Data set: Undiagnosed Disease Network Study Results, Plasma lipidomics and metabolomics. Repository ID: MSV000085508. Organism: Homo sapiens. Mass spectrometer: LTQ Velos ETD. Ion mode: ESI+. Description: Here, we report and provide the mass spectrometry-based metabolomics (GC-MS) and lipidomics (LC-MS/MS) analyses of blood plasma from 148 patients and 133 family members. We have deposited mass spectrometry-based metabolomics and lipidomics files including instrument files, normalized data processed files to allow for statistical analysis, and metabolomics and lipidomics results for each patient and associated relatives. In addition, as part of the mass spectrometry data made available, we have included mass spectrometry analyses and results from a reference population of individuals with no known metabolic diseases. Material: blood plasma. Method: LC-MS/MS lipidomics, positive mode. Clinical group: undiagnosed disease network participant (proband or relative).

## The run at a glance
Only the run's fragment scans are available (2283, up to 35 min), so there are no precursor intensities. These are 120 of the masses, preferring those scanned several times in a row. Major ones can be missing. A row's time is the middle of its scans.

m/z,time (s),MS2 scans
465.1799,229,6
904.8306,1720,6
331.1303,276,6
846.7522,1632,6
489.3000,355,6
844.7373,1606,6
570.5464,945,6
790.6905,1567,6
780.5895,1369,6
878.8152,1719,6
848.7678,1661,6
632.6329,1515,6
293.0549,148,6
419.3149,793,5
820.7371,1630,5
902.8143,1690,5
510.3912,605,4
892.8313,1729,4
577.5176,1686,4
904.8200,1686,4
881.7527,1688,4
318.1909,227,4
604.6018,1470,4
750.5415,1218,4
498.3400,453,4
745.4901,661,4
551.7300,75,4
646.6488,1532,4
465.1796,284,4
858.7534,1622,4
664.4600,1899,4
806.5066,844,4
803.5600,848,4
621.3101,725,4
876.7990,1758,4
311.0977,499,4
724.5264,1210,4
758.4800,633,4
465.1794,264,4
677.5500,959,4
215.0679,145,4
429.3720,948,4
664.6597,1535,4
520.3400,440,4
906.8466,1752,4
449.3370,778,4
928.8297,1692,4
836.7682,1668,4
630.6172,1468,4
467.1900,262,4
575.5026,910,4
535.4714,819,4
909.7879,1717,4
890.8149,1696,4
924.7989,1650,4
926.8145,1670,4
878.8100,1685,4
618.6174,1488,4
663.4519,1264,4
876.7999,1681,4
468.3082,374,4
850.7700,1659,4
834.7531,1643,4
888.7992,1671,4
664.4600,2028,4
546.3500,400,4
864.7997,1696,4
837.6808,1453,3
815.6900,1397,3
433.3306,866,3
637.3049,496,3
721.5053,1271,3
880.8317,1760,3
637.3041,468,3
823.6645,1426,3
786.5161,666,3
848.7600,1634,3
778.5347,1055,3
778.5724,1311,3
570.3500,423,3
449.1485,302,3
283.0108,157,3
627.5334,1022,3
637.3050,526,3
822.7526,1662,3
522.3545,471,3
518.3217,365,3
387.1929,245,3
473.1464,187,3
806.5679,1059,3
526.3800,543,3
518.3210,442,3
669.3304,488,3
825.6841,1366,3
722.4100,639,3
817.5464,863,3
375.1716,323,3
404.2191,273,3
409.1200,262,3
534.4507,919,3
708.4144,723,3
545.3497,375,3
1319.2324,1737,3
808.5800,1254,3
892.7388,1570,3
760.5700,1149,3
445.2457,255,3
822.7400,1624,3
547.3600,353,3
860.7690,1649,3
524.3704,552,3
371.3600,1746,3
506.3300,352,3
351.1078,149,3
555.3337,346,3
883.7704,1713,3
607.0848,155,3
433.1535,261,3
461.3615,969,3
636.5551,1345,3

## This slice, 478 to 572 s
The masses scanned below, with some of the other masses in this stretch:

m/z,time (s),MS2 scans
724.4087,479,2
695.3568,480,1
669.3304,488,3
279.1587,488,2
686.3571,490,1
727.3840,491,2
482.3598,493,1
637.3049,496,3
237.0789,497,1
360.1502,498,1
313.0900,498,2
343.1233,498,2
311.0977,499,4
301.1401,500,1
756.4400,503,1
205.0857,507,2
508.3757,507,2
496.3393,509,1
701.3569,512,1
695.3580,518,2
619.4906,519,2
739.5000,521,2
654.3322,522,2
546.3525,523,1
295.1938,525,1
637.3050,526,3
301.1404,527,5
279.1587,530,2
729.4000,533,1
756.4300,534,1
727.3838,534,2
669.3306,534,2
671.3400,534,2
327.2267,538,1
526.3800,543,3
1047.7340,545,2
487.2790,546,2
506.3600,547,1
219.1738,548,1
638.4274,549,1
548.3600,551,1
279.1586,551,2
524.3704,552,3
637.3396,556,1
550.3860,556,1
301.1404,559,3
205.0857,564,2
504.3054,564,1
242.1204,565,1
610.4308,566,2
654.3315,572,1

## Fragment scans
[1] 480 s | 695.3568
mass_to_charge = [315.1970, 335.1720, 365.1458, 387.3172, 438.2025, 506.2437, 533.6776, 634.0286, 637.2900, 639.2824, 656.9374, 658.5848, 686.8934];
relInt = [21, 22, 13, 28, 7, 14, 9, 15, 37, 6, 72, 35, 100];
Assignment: Tentative composition C35H57N2O8P2+. Another ion of the same compound would help confirm this. Some main peaks are unassigned, so the spectrum may be mixed.

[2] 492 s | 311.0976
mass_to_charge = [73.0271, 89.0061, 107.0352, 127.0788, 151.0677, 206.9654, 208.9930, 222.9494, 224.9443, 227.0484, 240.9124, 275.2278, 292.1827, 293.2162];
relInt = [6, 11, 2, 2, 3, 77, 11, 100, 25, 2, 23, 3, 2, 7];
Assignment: Likely siloxane background ion. This scan alone may not settle the call.

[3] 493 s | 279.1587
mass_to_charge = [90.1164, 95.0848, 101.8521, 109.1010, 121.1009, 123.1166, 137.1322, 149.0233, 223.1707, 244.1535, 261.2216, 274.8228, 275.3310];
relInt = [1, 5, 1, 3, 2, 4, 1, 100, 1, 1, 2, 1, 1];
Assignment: Tentatively Dibutyl phthalate, CCCCOC(=O)c1ccccc1C(=O)OCCCC or a related isomer (C16H22O4, [M+H]+). Class: Benzene and substituted derivatives.
Annotated peaks: m/z 149.0233 C8H5O3+; m/z 95.0848 C7H11+

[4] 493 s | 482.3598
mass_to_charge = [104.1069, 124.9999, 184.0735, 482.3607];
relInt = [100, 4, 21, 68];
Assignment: Likely the lipid LPC O-16:0 (C24H52NO6P, [M+H]+).
Annotated peaks: m/z 482.3607 C24H53NO6P+ (precursor); m/z 184.0735 C5H15NO4P+; m/z 124.9999 C2H6O4P+; m/z 104.1069 C5H14NO+

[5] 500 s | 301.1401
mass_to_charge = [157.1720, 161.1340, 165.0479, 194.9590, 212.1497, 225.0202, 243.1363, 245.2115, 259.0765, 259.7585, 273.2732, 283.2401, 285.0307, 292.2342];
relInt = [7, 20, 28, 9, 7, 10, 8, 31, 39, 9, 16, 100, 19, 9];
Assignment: Ion formula C16H22NaO4+; adduct and structure open. Another ion of the same compound would help confirm this.

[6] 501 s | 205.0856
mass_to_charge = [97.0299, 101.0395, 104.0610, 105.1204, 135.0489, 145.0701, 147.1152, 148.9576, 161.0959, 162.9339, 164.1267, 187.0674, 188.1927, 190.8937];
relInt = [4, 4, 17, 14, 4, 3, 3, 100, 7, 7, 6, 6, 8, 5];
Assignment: Tentative composition C12H13O3+. This scan alone may not settle the call. Some main peaks are unassigned, so the spectrum may be mixed.

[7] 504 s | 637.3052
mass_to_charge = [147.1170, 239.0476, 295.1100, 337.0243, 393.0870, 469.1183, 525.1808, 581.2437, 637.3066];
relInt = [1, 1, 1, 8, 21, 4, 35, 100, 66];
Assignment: Tentatively CC(C)(C)c1ccc(OP2(=O)OCC3(CO2)COP(=O)(Oc2ccc(C(C)(C)C)cc2C(C)(C)C)OC3)c(C(C)(C)C)c1 (C33H50O8P2, [M+H]+). This scan alone may not settle the call.
Ranked candidates for C33H50O8P2 [M+H]+: CC(C)(C)c1ccc(OP2(=O)OCC3(CO2)COP(=O)(Oc2ccc(C(C)(C)C)cc2C(C)(C)C)OC3)c(C(C)(C)C)c1 0.57; none of these 0.43
Annotated peaks: m/z 637.3066 C33H51O8P2+ (precursor); m/z 581.2437 C29H43O8P2+; m/z 525.1808 C25H35O8P2+; m/z 393.0870 C15H23O8P2+; m/z 337.0243 C11H15O8P2+

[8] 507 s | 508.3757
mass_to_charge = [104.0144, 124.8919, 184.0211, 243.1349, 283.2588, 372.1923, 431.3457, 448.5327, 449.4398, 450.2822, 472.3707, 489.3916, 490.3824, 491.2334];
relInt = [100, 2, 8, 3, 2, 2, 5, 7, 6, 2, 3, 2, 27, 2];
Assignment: Tentative composition C26H55NO6P+. This scan alone may not settle the call.

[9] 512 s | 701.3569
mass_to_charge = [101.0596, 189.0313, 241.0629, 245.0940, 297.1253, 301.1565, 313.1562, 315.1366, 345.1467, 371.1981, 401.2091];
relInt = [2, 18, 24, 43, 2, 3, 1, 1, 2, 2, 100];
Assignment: Tentative composition C35H59O10P2+.
Annotated peaks: m/z 401.2091 C20H34O6P+; m/z 245.0940 C11H18O4P+; m/z 241.0629 C11H14O4P+; m/z 189.0313 C7H10O4P+

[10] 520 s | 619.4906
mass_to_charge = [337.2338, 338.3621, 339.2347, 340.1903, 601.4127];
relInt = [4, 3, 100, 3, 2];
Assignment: Tentative composition C36H68NaO6+. This scan alone may not settle the call.

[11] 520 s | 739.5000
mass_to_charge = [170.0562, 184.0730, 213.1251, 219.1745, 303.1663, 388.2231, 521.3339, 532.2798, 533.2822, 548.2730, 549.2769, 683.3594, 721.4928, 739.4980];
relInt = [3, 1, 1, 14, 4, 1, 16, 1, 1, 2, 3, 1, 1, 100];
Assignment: By mass alone: 170.0562 C6H8N3O3+. Ranked ion formulas (unconfirmed): C42H67N4O7+, score 0.10.

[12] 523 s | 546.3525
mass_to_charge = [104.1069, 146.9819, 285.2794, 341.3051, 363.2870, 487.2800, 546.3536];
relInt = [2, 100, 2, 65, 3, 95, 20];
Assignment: Likely the lipid LPC 18:0 (C26H54NO7P, [M+Na]+).
Annotated peaks: m/z 546.3536 C26H54NNaO7P+ (precursor); m/z 487.2800 C23H45NaO7P+; m/z 341.3051 C21H41O3+; m/z 146.9819 C2H5NaO4P+

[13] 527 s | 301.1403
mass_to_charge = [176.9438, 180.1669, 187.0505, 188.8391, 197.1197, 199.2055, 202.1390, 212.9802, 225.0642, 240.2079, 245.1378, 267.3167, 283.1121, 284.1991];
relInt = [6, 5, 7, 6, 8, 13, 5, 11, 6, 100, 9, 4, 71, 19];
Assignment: Ion formula C16H22NaO4+; adduct and structure open. Another ion of the same compound would help confirm this.

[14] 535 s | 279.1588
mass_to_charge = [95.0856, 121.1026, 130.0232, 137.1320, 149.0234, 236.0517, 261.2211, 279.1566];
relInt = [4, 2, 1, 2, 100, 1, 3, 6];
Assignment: Tentatively Dibutyl phthalate, CCCCOC(=O)c1ccccc1C(=O)OCCCC or a related isomer (C16H22O4, [M+H]+). Class: Benzene and substituted derivatives.
Annotated peaks: m/z 279.1566 C16H23O4+ (precursor); m/z 149.0234 C8H5O3+

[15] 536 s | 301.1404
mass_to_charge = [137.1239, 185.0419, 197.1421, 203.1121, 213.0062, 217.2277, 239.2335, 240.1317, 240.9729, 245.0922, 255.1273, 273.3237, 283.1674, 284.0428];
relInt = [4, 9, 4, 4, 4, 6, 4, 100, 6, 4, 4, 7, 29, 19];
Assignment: Tentative composition C16H22NaO4+. This scan alone may not settle the call.

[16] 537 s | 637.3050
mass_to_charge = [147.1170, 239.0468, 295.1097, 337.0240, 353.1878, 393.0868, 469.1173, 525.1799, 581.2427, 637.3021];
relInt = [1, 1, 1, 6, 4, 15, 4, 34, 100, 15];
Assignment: Neutral losses: C4H8 to 581.2427. Ranked ion formulas (unconfirmed): C33H51O8P2+, score 0.21.

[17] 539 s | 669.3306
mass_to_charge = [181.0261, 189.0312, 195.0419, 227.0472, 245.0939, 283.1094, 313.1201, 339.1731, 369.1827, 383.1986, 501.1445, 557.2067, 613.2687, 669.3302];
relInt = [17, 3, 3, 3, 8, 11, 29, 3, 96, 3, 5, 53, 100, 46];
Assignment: Neutral losses: C4H8 to 613.2687. Ranked ion formulas (unconfirmed): C34H55O9P2+, score 0.18.

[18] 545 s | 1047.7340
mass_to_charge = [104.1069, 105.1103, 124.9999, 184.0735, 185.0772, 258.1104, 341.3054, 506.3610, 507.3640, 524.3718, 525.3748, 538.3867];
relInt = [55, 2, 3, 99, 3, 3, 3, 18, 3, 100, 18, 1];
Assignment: Ion formula C52H109N2O14P2+; adduct and structure open.
Annotated peaks: m/z 184.0735 C5H15NO4P+; m/z 104.1069 C5H14NO+

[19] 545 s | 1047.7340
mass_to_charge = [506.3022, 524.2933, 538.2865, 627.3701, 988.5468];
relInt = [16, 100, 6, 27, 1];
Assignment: Tentative composition C52H109N2O14P2+. This scan alone may not settle the call. Some main peaks are unassigned, so the spectrum may be mixed.

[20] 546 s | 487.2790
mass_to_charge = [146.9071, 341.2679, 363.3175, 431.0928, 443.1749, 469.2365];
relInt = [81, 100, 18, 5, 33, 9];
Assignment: Tentative composition C23H45NaO7P+. This scan alone may not settle the call.

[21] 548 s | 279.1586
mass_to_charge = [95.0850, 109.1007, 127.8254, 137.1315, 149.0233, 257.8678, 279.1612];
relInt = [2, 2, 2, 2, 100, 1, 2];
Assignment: Tentatively Dibutyl phthalate, CCCCOC(=O)c1ccccc1C(=O)OCCCC or a related isomer (C16H22O4, [M+H]+).
Annotated peaks: m/z 279.1612 C16H23O4+ (precursor); m/z 149.0233 C8H5O3+

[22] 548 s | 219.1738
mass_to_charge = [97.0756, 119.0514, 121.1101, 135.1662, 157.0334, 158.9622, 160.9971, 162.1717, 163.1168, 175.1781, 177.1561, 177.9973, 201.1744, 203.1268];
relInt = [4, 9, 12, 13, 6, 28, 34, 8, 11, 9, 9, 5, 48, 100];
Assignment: Tentative composition C15H23O+. This scan alone may not settle the call. Some main peaks are unassigned, so the spectrum may be mixed.

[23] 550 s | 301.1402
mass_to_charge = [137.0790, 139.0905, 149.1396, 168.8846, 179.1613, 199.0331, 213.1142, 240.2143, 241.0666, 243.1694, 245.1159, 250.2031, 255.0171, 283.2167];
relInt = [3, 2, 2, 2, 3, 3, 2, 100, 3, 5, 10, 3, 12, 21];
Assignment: Tentative composition C16H22NaO4+. This scan alone may not settle the call.

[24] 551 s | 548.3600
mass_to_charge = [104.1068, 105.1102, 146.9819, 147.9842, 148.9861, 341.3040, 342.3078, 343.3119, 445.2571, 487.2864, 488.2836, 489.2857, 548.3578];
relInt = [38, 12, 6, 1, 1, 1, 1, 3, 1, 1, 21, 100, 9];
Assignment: Tentative composition C26H54NNaO7P+. What was isolated is the M+2 isotope of that ion.

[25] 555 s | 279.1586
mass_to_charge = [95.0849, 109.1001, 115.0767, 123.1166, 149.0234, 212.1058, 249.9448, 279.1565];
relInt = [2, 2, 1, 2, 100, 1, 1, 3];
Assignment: Tentatively Dibutyl phthalate, CCCCOC(=O)c1ccccc1C(=O)OCCCC or a related isomer (C16H22O4, [M+H]+).
Annotated peaks: m/z 279.1565 C16H23O4+ (precursor); m/z 149.0234 C8H5O3+

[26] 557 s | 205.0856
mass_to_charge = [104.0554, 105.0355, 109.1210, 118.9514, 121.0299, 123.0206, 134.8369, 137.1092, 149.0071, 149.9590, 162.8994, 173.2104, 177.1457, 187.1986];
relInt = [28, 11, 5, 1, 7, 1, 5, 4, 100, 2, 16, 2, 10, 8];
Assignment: Tentative composition C12H13O3+. This scan alone may not settle the call. Some main peaks are unassigned, so the spectrum may be mixed.

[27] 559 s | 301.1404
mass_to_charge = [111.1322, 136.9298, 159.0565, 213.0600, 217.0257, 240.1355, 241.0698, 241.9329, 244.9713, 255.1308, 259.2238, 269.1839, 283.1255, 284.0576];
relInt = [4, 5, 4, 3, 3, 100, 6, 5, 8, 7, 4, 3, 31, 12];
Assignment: Tentative composition C16H22NaO4+. This scan alone may not settle the call.
Annotated peaks: m/z 240.1355 C13H20O4+•

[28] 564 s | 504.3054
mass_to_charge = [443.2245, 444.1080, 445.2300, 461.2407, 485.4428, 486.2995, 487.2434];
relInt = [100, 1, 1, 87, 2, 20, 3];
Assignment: Ion formula C23H48NNaO7P+; adduct and structure open. This scan alone may not settle the call. Some main peaks are unassigned, so the spectrum may be mixed.

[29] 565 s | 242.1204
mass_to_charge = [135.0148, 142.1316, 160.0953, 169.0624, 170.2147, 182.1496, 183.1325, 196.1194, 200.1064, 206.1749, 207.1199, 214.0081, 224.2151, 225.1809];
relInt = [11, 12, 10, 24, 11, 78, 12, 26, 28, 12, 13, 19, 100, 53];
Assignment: Tentative composition C12H20NO2S+. This scan alone may not settle the call. Some main peaks are unassigned, so the spectrum may be mixed.

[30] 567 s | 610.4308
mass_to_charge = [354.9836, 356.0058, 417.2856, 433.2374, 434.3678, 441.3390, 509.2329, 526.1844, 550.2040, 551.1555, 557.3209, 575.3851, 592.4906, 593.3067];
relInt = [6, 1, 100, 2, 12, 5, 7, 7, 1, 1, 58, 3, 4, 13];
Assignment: C34H60NO8+; most likely C34H56O8 as [M+NH4]+. No structure assigned. This scan alone may not settle the call.
Ranked candidates for C34H56O8 [M+NH4]+: Cc1c(OC2OC(C(=O)O)C(O)C(O)C2O)cc2c(c1C)OC(C)(CCCC(C)CCCC(C)CCCC(C)C)CC2 (in silico) 0.11; none of these 0.89
Annotated peaks: m/z 417.2856 C22H41O7+

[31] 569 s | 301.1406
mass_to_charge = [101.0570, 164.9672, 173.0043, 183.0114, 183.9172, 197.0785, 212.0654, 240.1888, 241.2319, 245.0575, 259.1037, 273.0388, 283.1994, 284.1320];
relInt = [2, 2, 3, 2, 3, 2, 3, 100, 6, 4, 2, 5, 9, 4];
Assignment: Tentative composition C16H22NaO4+. This scan alone may not settle the call.

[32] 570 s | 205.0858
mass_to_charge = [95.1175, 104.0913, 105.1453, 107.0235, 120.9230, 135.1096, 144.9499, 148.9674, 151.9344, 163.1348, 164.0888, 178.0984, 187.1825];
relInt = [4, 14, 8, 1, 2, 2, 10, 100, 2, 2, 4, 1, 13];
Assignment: Tentative composition C12H13O3+. This scan alone may not settle the call. Some main peaks are unassigned, so the spectrum may be mixed.

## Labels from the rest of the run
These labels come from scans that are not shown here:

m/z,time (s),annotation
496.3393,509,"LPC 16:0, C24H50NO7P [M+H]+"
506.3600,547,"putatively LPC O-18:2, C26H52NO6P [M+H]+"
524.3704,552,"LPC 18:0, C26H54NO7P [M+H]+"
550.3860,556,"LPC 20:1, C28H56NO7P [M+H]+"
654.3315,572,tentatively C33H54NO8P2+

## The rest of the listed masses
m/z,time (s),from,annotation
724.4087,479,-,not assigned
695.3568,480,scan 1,tentatively C35H57N2O8P2+ (the spectrum may be mixed)
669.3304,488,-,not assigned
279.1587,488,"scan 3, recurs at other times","tentatively Dibutyl phthalate or an isomer, C16H22O4 [M+H]+, usually a lab contaminant (perhaps background, or a peak's tail)"
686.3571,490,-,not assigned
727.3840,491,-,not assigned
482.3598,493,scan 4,"likely LPC O-16:0, C24H52NO6P [M+H]+"
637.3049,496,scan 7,"tentatively CC(C)(C)c1ccc(OP2(=O)OCC3(CO2)COP(=O)(Oc2ccc(C(C)(C)C)cc2C(C)(C)C)OC3)c(C(C)(C)C)c1, C33H50O8P2 [M+H]+, usually a lab contaminant"
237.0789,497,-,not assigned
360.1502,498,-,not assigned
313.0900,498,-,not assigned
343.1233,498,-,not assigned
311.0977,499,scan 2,probably a siloxane background ion
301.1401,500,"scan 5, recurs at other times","probably C16H22NaO4+ (perhaps background, or a peak's tail)"
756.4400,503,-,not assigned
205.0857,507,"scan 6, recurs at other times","tentatively C12H13O3+ (the spectrum may be mixed) (perhaps background, or a peak's tail)"
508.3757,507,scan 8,tentatively C26H55NO6P+
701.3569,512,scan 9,tentatively C35H59O10P2+
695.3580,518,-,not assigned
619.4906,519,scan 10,tentatively C36H68NaO6+
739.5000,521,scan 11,not assigned
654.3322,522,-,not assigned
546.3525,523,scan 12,"likely LPC 18:0, C26H54NO7P [M+Na]+"
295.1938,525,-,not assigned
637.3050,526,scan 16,not assigned
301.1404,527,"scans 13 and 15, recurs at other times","probably C16H22NaO4+ (perhaps background, or a peak's tail)"
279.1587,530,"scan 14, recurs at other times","tentatively Dibutyl phthalate or an isomer, C16H22O4 [M+H]+, usually a lab contaminant (perhaps background, or a peak's tail)"
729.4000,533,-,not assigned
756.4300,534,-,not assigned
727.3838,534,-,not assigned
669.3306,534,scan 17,not assigned
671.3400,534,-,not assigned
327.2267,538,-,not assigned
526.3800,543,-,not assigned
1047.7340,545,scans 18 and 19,C52H109N2O14P2+
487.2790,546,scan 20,tentatively C23H45NaO7P+
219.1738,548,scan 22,tentatively C15H23O+ (the spectrum may be mixed)
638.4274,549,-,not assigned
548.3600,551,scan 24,perhaps an isotope peak of C26H54NNaO7P+
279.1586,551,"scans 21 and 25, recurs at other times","tentatively Dibutyl phthalate or an isomer, C16H22O4 [M+H]+, usually a lab contaminant (perhaps background, or a peak's tail)"
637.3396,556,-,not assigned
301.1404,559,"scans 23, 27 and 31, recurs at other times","tentatively C16H22NaO4+ (perhaps background, or a peak's tail)"
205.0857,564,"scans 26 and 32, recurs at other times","tentatively C12H13O3+ (the spectrum may be mixed) (perhaps background, or a peak's tail)"
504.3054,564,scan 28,probably C23H48NNaO7P+ (the spectrum may be mixed)
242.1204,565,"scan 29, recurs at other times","tentatively C12H20NO2S+ (the spectrum may be mixed) (perhaps background, or a peak's tail)"
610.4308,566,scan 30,probably C34H56O8 [M+NH4]+